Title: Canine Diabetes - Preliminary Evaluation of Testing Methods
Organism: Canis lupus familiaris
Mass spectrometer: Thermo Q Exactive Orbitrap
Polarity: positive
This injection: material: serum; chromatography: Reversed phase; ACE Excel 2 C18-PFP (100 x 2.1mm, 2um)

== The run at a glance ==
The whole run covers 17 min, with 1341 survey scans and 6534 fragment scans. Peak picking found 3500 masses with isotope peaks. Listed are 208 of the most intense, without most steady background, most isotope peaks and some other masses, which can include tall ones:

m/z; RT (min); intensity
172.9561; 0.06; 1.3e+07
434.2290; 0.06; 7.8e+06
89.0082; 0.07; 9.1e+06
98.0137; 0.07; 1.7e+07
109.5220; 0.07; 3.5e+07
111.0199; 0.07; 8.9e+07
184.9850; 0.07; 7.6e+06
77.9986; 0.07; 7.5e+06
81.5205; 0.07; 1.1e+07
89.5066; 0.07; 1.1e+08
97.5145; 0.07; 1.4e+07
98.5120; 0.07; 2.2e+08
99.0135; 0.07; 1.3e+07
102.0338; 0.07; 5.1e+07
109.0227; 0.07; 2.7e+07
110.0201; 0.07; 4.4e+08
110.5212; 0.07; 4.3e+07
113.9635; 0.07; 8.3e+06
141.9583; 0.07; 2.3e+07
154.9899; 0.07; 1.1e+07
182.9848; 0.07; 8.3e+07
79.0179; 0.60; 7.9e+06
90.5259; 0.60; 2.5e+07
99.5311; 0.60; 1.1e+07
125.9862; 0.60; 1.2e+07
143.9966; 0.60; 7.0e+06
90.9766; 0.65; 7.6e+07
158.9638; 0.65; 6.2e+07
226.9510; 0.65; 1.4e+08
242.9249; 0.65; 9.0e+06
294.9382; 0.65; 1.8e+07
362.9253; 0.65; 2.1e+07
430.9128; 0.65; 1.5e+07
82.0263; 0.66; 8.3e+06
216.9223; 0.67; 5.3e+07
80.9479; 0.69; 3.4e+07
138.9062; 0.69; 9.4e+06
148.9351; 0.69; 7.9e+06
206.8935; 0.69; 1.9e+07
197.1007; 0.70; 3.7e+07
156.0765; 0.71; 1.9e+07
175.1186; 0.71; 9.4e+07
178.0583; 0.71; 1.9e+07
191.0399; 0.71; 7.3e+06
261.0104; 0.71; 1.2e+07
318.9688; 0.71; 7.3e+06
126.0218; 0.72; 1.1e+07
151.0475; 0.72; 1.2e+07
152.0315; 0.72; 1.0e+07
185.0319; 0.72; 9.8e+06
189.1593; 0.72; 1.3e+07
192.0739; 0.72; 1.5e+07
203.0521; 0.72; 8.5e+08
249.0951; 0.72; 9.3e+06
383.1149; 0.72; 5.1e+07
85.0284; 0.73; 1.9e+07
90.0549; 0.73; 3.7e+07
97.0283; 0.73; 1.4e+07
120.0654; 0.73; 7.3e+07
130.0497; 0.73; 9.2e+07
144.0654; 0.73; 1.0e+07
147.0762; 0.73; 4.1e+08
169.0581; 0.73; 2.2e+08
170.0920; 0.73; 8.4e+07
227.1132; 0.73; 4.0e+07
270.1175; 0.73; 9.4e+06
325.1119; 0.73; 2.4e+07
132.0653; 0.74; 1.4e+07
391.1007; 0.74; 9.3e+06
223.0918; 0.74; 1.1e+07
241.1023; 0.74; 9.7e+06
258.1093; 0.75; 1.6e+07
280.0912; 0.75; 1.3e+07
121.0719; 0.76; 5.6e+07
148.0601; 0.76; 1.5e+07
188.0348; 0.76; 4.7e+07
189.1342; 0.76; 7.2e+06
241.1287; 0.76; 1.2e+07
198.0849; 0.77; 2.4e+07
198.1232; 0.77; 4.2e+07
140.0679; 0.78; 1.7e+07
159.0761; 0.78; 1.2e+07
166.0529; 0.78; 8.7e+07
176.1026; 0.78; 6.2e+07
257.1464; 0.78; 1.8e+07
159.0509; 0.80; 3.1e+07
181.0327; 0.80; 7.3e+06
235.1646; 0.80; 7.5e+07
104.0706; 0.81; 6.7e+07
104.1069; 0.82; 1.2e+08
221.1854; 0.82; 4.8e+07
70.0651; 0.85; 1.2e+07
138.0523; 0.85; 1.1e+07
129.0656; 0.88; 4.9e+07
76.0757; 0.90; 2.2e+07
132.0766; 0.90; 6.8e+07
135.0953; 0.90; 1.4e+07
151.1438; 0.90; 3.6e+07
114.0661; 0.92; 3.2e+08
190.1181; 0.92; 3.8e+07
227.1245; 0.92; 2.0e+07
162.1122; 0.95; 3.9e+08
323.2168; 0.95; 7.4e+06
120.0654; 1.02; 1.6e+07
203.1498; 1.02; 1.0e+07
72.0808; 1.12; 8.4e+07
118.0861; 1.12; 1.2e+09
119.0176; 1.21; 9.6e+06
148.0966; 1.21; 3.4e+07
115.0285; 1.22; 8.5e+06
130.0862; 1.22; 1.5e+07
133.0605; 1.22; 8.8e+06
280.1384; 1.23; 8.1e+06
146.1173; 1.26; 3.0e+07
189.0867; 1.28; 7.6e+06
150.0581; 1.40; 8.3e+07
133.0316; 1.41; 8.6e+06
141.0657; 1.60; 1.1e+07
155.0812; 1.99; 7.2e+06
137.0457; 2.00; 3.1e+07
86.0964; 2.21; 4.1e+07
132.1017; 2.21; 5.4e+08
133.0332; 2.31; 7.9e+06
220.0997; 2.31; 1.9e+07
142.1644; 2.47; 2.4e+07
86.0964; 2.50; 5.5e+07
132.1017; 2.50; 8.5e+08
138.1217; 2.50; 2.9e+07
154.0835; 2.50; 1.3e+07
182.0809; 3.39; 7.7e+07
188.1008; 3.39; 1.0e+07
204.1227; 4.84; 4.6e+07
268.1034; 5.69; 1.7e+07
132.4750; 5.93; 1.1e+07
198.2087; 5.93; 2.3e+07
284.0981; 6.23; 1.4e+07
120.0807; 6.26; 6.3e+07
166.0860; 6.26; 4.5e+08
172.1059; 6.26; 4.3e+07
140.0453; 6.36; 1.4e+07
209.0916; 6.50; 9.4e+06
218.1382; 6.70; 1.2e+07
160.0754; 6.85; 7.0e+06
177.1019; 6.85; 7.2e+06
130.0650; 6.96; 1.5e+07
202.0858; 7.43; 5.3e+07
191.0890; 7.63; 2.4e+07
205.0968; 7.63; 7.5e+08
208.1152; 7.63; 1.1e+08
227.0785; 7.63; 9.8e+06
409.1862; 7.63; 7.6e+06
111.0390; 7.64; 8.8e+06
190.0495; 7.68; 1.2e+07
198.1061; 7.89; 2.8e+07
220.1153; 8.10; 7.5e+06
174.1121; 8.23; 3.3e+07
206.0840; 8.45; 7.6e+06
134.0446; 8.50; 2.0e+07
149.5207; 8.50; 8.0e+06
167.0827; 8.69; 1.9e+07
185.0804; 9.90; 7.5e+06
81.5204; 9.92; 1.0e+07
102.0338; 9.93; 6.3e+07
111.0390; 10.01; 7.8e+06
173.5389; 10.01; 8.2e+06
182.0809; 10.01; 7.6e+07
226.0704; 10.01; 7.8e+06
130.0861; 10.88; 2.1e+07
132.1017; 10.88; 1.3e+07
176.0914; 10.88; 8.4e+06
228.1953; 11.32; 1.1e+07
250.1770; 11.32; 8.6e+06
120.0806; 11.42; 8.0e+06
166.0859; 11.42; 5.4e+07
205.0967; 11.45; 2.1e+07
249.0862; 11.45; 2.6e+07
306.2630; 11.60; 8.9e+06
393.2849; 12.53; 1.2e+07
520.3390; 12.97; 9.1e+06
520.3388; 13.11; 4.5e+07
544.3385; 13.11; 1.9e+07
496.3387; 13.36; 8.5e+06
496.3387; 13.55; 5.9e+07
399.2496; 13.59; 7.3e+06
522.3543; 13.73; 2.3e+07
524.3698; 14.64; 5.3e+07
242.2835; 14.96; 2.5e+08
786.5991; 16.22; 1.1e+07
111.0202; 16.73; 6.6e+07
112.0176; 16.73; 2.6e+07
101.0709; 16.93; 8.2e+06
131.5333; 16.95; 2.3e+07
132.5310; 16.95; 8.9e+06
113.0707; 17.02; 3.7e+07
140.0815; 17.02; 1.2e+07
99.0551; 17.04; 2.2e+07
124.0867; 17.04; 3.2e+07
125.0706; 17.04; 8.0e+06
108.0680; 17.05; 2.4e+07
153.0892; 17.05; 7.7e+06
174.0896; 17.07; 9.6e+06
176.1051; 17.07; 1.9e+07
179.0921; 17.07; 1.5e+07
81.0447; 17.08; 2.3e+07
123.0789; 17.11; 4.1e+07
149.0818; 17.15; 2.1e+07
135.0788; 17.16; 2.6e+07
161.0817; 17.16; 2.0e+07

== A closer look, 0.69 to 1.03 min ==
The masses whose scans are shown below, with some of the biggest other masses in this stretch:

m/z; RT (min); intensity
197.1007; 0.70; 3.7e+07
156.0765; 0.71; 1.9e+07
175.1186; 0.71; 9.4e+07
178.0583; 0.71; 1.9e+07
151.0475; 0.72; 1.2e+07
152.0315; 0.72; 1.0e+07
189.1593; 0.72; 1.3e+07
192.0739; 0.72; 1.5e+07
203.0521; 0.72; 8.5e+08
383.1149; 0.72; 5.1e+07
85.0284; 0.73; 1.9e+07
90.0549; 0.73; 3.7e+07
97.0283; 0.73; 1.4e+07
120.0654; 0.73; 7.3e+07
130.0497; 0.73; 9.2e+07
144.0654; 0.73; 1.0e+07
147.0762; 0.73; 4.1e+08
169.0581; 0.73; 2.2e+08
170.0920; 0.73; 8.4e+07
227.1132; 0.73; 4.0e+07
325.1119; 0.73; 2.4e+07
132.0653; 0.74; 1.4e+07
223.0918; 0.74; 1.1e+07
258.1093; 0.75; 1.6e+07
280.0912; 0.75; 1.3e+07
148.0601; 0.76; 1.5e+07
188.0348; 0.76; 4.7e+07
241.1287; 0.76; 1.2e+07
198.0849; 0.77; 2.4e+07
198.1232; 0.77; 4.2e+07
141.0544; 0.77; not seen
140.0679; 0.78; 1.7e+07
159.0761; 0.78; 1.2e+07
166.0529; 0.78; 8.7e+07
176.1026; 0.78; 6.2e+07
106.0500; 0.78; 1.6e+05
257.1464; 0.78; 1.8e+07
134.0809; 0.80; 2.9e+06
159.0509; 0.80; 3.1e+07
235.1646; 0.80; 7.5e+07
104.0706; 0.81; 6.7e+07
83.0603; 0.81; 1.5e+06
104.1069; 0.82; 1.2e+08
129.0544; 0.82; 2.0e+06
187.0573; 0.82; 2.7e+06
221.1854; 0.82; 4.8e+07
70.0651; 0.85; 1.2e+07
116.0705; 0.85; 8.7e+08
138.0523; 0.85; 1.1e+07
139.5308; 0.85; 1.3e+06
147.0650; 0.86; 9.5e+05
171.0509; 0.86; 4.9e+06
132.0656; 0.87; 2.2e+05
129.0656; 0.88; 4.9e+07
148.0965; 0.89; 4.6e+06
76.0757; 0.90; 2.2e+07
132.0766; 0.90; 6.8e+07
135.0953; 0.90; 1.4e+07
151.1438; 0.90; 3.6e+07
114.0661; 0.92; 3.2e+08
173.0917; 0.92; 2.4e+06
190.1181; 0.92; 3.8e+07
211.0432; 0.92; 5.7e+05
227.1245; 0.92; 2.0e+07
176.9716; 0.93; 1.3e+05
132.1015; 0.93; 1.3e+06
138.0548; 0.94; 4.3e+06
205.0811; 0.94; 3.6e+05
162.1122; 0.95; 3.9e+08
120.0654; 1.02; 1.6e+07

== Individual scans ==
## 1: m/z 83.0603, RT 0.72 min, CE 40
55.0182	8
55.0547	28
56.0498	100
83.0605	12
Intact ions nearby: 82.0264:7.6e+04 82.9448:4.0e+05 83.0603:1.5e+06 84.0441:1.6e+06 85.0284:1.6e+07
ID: Likely formula C4H6N2 ([M+H]+, ion C4H7N2+).
Chance of each structure for C4H6N2 [M+H]+: Fomepizole, Cc1cn[nH]c1, p=0.17 | 4-methylimidazole, Cc1cnc[nH]1, p=0.04 | something else, p=0.79
Assigned peaks: 56.0498 C3H6N+ loss of HCN | 83.0605 C4H7N2+ precursor

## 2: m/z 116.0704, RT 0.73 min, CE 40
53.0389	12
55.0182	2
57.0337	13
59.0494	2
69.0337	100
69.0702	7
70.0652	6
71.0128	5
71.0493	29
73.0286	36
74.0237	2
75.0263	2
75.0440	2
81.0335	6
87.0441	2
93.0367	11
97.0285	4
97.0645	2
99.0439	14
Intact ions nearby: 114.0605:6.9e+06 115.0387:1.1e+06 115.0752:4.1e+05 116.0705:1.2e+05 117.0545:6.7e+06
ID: Best ion formula, uncertain: C5H10NO2+. May be an in-source fragment.
Assigned peaks: 53.0389 C4H5+ loss of CH5NO2 | 57.0337 C3H5O+ loss of C2H5NO | 69.0337 C4H5O+ loss of CH5NO | 70.0652 C4H8N+ loss of CH2O2 | 71.0128 C3H3O2+ loss of C2H7N | 71.0493 C4H7O+ loss of CH3NO | 73.0286 C3H5O2+ loss of C2H5N | 81.0335 C5H5O+ loss of H2O + NH3 | 99.0439 C5H7O2+ loss of NH3

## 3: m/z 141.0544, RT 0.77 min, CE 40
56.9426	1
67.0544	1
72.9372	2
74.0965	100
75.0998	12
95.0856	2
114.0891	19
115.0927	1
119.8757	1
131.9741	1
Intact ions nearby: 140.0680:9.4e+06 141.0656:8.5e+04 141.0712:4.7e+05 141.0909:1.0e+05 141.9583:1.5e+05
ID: Best ion formula, uncertain: C7H9O3+.

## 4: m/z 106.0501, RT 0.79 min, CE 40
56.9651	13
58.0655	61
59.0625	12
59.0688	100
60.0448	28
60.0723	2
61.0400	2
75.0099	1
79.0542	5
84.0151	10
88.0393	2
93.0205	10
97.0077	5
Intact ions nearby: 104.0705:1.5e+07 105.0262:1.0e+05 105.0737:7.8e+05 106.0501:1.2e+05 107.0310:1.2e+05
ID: The ion is C3H8NO3+. Much of the strong signal is not assigned to this ion.

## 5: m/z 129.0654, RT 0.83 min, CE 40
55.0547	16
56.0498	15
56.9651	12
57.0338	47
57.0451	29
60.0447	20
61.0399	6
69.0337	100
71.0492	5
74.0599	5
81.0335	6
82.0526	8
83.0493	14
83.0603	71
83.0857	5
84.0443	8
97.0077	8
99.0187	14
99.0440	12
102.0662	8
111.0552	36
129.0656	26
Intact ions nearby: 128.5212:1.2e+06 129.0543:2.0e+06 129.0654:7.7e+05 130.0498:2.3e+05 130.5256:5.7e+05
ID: Likely formula C5H8N2O2 ([M+H]+, ion C5H9N2O2+). The spectrum may be mixed.
Assigned peaks: 55.0547 C4H7+ loss of CH2N2O2 | 56.0498 C3H6N+ loss of C2H3NO2 | 57.0338 C3H5O+ loss of C2H4N2O | 57.0451 C2H5N2+ loss of C3H4O2 | 60.0447 C2H6NO+ loss of C3H3NO | 69.0337 C4H5O+ loss of CH4N2O | 71.0492 C4H7O+ loss of CH2N2O | 74.0599 C3H8NO+ loss of C2HNO | 83.0603 C4H7N2+ loss of CH2O2 | 84.0443 C4H6NO+ loss of CH3NO | 99.0187 C3H3N2O2+ loss of C2H6 | 111.0552 C5H7N2O+ loss of H2O | 129.0656 C5H9N2O2+ precursor

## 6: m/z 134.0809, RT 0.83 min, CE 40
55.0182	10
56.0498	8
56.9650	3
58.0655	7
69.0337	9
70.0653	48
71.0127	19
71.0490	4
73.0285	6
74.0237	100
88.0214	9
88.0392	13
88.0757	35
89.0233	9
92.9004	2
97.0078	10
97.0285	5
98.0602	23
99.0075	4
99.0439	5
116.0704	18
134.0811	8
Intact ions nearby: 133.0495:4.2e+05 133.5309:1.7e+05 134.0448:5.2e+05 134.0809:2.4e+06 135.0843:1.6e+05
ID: Likely formula C5H11NO3 ([M+H]+, ion C5H12NO3+). Class: Carboxylic acids and derivatives.
Chance of each structure for C5H11NO3 [M+H]+: 2-amino-4-hydroxypentanoic acid, CC(O)CC(N)C(=O)O, p=0.49 | CCC(O)C(N)C(=O)O, p=0.05 | something else, p=0.46
Assigned peaks: 55.0182 C3H3O+ | 56.0498 C3H6N+ loss of C2H6O3 | 58.0655 C3H8N+ loss of C2H4O3 | 69.0337 C4H5O+ | 70.0653 C4H8N+ loss of CH2O2 + H2O | 71.0127 C3H3O2+ | 73.0285 C3H5O2+ loss of C2H7NO | 74.0237 C2H4NO2+ loss of C3H8O | 88.0392 C3H6NO2+ loss of C2H6O | 88.0757 C4H10NO+ loss of CH2O2 | 89.0233 C3H5O3+ loss of C2H7N | 98.0602 C5H8NO+ loss of 2 H2O | 99.0439 C5H7O2+ loss of H2O + NH3 | 116.0704 C5H10NO2+ loss of H2O | 134.0811 C5H12NO3+ precursor

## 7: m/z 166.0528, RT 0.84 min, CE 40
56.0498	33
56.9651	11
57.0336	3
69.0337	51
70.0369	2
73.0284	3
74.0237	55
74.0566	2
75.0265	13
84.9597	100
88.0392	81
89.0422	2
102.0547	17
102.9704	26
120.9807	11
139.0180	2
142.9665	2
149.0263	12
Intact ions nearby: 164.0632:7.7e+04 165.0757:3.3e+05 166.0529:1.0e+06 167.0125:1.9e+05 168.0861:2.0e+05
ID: The ion is C5H12NO3S+.
Assigned peaks: 56.0498 C3H6N+ | 69.0337 C4H5O+ | 74.0237 C2H4NO2+ loss of C3H8OS | 88.0392 C3H6NO2+ loss of C2H6OS | 102.0547 C4H8NO2+ loss of CH4OS | 149.0263 C5H9O3S+ loss of NH3

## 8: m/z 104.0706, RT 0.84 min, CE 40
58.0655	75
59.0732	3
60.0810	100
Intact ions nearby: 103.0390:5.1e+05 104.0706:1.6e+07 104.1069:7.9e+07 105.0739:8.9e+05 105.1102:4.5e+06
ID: Likely formula C4H9NO2 ([M+H]+, ion C4H10NO2+). The spectrum may be mixed.
Assigned peaks: 58.0655 C3H8N+ loss of CH2O2 | 60.0810 C3H10N+ loss of CO2

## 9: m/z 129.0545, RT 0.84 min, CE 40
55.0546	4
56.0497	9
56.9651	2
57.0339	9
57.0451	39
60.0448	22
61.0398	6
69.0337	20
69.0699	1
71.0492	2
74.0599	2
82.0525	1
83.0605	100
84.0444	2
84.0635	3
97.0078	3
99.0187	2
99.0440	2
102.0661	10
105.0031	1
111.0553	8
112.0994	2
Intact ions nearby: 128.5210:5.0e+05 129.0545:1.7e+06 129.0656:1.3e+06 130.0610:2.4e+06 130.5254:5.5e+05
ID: Best ion formula, uncertain: C6H9O3+. Much of the strong signal is not assigned to this ion. The spectrum may be mixed.

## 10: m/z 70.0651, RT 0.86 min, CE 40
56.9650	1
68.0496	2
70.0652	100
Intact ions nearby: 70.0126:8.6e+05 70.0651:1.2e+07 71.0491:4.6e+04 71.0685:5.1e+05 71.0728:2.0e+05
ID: The ion is C4H8N+. May be an in-source fragment.

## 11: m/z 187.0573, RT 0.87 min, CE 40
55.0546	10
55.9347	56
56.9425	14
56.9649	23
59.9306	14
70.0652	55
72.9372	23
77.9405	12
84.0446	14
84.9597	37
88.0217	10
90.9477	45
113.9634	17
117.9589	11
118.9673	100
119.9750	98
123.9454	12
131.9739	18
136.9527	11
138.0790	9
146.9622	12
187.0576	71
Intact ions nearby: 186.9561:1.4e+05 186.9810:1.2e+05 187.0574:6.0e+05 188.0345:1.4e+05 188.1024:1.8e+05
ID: No formula scored well. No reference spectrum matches.

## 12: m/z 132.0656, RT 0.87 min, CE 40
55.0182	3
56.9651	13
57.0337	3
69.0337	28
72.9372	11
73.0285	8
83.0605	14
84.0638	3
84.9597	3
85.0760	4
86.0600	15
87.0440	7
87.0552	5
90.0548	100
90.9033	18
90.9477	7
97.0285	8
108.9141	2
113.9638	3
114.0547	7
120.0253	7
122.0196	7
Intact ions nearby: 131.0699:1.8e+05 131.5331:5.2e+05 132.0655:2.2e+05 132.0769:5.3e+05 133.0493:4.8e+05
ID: The ion is C5H10NO3+. Class: Carboxylic acids and derivatives.
Chance of each structure for C5H9NO3 [M+H]+: 2-(1-hydroxyethenylamino)propanoic acid, C=C(O)NC(C)C(=O)O, p=0.08 | N-Acetyl-beta-alanine, CC(=O)NCCC(=O)O, p=0.04 | something else, p=0.88
Assigned peaks: 69.0337 C4H5O+ loss of CH5NO2 | 73.0285 C3H5O2+ loss of C2H5NO | 86.0600 C4H8NO+ loss of CH2O2 | 87.0440 C4H7O2+ loss of CH3NO | 90.0548 C3H8NO2+ loss of C2H2O | 97.0285 C5H5O2+ loss of H2O + NH3 | 114.0547 C5H8NO2+ loss of H2O

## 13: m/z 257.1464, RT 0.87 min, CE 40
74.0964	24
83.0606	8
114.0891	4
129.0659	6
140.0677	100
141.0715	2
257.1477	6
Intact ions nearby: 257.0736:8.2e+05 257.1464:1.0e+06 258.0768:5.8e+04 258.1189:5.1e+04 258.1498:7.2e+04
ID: The ion is C10H22N2NaO4+. Class: Carboxylic acids and derivatives.
Assigned peaks: 74.0964 C4H12N+ | 83.0606 C4H7N2+ | 129.0659 C5H9N2O2+ | 140.0677 C5H11NNaO2+ | 257.1477 C10H22N2NaO4+ precursor

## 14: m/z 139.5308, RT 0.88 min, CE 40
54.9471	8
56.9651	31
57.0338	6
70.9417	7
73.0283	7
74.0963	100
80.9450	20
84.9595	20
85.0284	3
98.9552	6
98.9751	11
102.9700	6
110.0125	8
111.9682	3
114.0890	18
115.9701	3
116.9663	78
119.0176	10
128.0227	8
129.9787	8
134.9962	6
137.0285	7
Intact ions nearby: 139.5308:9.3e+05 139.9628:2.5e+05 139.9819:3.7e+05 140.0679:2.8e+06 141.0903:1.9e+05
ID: No formula scored well. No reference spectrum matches. The spectrum may be mixed.

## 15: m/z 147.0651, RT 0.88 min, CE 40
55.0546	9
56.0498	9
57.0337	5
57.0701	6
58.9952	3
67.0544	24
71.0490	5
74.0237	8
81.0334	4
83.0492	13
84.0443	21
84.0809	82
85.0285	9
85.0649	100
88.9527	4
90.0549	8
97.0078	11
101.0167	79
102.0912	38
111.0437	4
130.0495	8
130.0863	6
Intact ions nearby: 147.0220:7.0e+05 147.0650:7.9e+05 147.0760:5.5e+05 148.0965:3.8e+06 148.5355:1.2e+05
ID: No formula scored well. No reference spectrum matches. The spectrum may be mixed.

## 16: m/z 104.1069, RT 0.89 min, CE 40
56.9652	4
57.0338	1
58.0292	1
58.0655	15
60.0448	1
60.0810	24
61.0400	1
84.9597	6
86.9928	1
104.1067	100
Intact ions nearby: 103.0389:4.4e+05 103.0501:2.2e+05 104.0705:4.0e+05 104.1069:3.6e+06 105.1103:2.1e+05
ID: Likely Choline, C[N+](C)(C)CCO or a close isomer (C5H14NO, [M]+). Class: Organonitrogen compounds.
Chance of each structure for C5H14NO [M]+: Choline, C[N+](C)(C)CCO, p=0.42 | something else, p=0.58
Assigned peaks: 58.0655 C3H8N+ loss of C2H6O | 60.0810 C3H10N+ loss of C2H4O | 104.1067 C5H14NO+ precursor

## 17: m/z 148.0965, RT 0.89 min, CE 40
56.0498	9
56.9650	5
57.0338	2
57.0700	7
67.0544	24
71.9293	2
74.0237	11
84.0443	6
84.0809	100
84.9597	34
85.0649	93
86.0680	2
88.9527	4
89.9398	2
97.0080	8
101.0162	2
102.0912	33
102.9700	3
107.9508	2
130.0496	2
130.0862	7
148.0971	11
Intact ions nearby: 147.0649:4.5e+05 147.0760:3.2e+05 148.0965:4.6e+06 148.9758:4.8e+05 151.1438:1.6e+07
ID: The ion is C6H14NO3+. Class: Carboxylic acids and derivatives.
Assigned peaks: 56.0498 C3H6N+ loss of C3H8O3 | 57.0700 C4H9+ loss of C2H5NO3 | 67.0544 C5H7+ | 74.0237 C2H4NO2+ loss of C4H10O | 84.0443 C4H6NO+ | 84.0809 C5H10N+ loss of CH2O2 + H2O | 85.0649 C5H9O+ loss of CH5NO2 | 102.0912 C5H12NO+ loss of CH2O2 | 130.0862 C6H12NO2+ loss of H2O | 148.0971 C6H14NO3+ precursor

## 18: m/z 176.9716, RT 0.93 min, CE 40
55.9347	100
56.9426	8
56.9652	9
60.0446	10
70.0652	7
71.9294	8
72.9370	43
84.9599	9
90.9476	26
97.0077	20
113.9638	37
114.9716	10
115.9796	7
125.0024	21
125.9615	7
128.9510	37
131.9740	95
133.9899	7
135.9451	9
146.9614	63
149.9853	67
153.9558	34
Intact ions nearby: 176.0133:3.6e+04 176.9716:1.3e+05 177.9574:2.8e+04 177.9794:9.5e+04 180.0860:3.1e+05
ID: Reads as inorganic or metal-containing ion.

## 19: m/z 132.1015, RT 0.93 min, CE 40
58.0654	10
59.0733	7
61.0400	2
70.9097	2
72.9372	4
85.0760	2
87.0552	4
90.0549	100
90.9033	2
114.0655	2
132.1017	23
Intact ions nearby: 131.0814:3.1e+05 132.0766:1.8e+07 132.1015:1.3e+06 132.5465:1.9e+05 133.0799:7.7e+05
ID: Likely formula C6H13NO2 ([M+H]+, ion C6H14NO2+). The spectrum may be mixed.
Assigned peaks: 58.0654 C3H8N+ loss of C3H6O2 | 90.0549 C3H8NO2+ loss of C3H6 | 132.1017 C6H14NO2+ precursor

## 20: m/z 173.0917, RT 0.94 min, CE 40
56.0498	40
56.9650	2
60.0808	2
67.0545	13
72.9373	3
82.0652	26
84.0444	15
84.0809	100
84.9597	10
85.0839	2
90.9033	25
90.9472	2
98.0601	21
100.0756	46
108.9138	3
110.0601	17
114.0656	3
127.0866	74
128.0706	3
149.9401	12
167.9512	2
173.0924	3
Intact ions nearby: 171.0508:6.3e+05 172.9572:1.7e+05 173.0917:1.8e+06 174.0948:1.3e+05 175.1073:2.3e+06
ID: The ion is C7H13N2O3+. Class: Carboxylic acids and derivatives.
Assigned peaks: 56.0498 C3H6N+ | 67.0545 C5H7+ | 82.0652 C5H8N+ loss of C2H5NO3 | 84.0444 C4H6NO+ loss of C3H7NO2 | 84.0809 C5H10N+ loss of C2H3NO3 | 98.0601 C5H8NO+ loss of C2H5NO2 | 100.0756 C5H10NO+ loss of C2H3NO2 | 110.0601 C6H8NO+ loss of CH5NO2 | 127.0866 C6H11N2O+ loss of CH2O2 | 173.0924 C7H13N2O3+ precursor

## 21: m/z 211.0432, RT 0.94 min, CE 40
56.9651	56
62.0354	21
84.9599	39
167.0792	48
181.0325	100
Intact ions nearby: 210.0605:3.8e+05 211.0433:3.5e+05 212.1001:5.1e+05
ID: Reads as inorganic or metal-containing ion. This scan alone may not settle the call.

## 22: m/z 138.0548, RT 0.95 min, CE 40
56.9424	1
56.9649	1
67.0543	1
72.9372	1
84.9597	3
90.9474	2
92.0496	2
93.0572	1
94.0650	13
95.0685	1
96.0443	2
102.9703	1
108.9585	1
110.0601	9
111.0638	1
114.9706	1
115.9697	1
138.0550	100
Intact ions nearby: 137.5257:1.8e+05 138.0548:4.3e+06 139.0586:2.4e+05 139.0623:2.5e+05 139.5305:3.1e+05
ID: The ion is C7H8NO2+. This scan alone may not settle the call.
Assigned peaks: 67.0543 C5H7+ loss of C2HNO2 | 92.0496 C6H6N+ loss of CH2O2 | 94.0650 C6H8N+ loss of CO2 | 96.0443 C5H6NO+ loss of C2H2O | 110.0601 C6H8NO+ loss of CO | 138.0550 C7H8NO2+ precursor

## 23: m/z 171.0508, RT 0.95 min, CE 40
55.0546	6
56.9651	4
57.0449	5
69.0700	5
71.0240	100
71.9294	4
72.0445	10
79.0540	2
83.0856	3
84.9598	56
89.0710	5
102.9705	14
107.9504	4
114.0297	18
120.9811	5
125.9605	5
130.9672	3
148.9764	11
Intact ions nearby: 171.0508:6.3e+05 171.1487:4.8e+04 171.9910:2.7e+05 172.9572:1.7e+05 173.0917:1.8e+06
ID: Best ion formula, uncertain: C5H7N4O3+. This spectrum alone may not be enough to confirm it.
Assigned peaks: 57.0449 C2H5N2+ | 71.0240 C2H3N2O+ | 72.0445 C3H6NO+ loss of C2HN3O2 | 114.0297 C3H4N3O2+ loss of C2H3NO

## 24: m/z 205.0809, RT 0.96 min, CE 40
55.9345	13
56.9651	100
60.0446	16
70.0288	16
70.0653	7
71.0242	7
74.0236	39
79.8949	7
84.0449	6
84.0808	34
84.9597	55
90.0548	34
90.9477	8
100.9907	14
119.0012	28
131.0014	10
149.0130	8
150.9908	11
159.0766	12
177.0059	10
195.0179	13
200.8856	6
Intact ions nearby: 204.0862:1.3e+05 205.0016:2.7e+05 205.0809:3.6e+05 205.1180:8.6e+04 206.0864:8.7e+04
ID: Neutral losses: CH2O2 to 159.0766. No formula scored well. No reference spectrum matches.

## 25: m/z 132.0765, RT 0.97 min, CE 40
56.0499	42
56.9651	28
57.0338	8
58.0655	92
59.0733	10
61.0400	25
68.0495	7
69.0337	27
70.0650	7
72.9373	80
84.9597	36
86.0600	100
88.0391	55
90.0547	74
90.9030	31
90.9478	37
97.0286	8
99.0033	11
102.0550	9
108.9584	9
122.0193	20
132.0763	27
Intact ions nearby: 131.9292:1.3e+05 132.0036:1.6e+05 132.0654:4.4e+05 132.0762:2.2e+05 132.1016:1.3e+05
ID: Likely formula C4H9N3O2 ([M+H]+, ion C4H10N3O2+). The spectrum may be mixed.

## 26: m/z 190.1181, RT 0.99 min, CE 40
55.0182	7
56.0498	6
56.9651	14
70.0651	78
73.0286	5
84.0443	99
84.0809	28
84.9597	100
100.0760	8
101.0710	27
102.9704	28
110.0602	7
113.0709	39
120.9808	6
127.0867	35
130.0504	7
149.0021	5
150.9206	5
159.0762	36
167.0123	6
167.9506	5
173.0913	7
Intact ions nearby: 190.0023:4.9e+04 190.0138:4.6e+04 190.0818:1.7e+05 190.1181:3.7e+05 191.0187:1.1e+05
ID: The ion is C7H16N3O3+. Class: Carboxylic acids and derivatives.
Assigned peaks: 55.0182 C3H3O+ | 56.0498 C3H6N+ | 70.0651 C4H8N+ | 73.0286 C3H5O2+ | 84.0443 C4H6NO+ | 84.0809 C5H10N+ | 100.0760 C5H10NO+ loss of C2H6N2O2 | 101.0710 C4H9N2O+ loss of C3H7NO2 | 110.0602 C6H8NO+ | 113.0709 C5H9N2O+ loss of C2H7NO2 | 127.0867 C6H11N2O+ loss of CH5NO2 | 130.0504 C5H8NO3+ loss of C2H8N2 | 159.0762 C6H11N2O3+ loss of CH5N | 173.0913 C7H13N2O3+ loss of NH3

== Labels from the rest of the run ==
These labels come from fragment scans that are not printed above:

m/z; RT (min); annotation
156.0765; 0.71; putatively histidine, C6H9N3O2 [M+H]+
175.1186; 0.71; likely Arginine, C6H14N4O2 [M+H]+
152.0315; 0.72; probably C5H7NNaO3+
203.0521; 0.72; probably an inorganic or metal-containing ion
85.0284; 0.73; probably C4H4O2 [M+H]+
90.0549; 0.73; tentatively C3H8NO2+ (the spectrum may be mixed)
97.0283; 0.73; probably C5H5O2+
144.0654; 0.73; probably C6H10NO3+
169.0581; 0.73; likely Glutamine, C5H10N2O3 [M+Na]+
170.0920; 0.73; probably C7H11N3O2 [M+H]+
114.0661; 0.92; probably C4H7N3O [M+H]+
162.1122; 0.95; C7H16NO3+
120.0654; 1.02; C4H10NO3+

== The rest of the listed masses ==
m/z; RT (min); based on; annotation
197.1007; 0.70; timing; probably [M+Na]+ of the molecule that gives 175.1186 (likely Arginine)
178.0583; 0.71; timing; probably [M+Na]+ of the molecule that gives 156.0765 (putatively histidine)
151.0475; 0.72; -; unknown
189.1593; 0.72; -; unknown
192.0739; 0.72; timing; probably [M+Na]+ of the molecule that gives 170.0920 (C7H11N3O2)
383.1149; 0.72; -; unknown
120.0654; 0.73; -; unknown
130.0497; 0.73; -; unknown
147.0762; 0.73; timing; probably [M+H]+ of the molecule that gives 169.0581 (likely Glutamine)
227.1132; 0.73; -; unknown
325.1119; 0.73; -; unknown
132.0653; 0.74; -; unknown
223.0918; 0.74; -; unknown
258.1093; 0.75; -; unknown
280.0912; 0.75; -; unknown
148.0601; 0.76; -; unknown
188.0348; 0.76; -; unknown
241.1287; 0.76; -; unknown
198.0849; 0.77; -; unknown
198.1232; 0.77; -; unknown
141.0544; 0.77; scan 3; tentatively C7H9O3+ (not in the survey scan, so doubtful)
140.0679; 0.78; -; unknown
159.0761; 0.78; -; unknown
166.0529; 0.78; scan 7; C5H12NO3S+
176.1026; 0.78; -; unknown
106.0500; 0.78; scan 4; probably C3H8NO3+ (the spectrum may be mixed)
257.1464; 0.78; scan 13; C10H22N2NaO4+
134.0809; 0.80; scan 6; probably C5H11NO3 [M+H]+
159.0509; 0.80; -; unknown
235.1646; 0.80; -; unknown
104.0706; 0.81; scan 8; probably C4H9NO2 [M+H]+ (the spectrum may be mixed)
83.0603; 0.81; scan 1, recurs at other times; probably C4H6N2 [M+H]+ (perhaps background, or a peak's tail)
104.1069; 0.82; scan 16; likely Choline or an isomer, C5H14NO [M]+
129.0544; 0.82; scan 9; tentatively C6H9O3+ (the spectrum may be mixed)
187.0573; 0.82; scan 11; unknown
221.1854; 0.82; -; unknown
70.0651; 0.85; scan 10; probably C4H8N+
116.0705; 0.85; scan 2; tentatively C5H10NO2+
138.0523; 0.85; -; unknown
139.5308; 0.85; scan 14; unknown
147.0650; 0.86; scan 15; unknown
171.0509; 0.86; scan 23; tentatively C5H7N4O3+
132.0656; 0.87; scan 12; C5H10NO3+
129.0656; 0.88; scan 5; probably C5H8N2O2 [M+H]+ (the spectrum may be mixed)
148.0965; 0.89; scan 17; C6H14NO3+
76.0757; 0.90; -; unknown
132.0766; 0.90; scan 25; probably C4H9N3O2 [M+H]+ (the spectrum may be mixed)
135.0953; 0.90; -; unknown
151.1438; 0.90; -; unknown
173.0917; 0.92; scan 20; C7H13N2O3+
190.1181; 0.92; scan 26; C7H16N3O3+
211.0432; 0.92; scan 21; probably an inorganic or metal-containing ion
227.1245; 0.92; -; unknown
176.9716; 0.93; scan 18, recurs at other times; probably an inorganic or metal-containing ion (perhaps background, or a peak's tail)
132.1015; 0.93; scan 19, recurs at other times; probably C6H13NO2 [M+H]+ (the spectrum may be mixed) (perhaps background, or a peak's tail)
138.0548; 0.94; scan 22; probably C7H8NO2+
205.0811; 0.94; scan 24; unknown

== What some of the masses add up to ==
- At 0.71 min, 2 masses probably come from one molecule, likely Arginine (C6H14N4O2): 175.1186 [M+H]+ and 197.1007 [M+Na]+.
- At 0.71 min, 2 masses probably come from one molecule, putatively histidine (C6H9N3O2): 156.0765 [M+H]+ and 178.0583 [M+Na]+.
- At 0.73 min, 2 masses probably come from one molecule, likely Glutamine (C5H10N2O3): 169.0581 [M+Na]+ and 147.0762 [M+H]+.
- At 0.73 min, 2 masses probably come from one molecule, C7H11N3O2: 170.0920 [M+H]+ and 192.0739 [M+Na]+.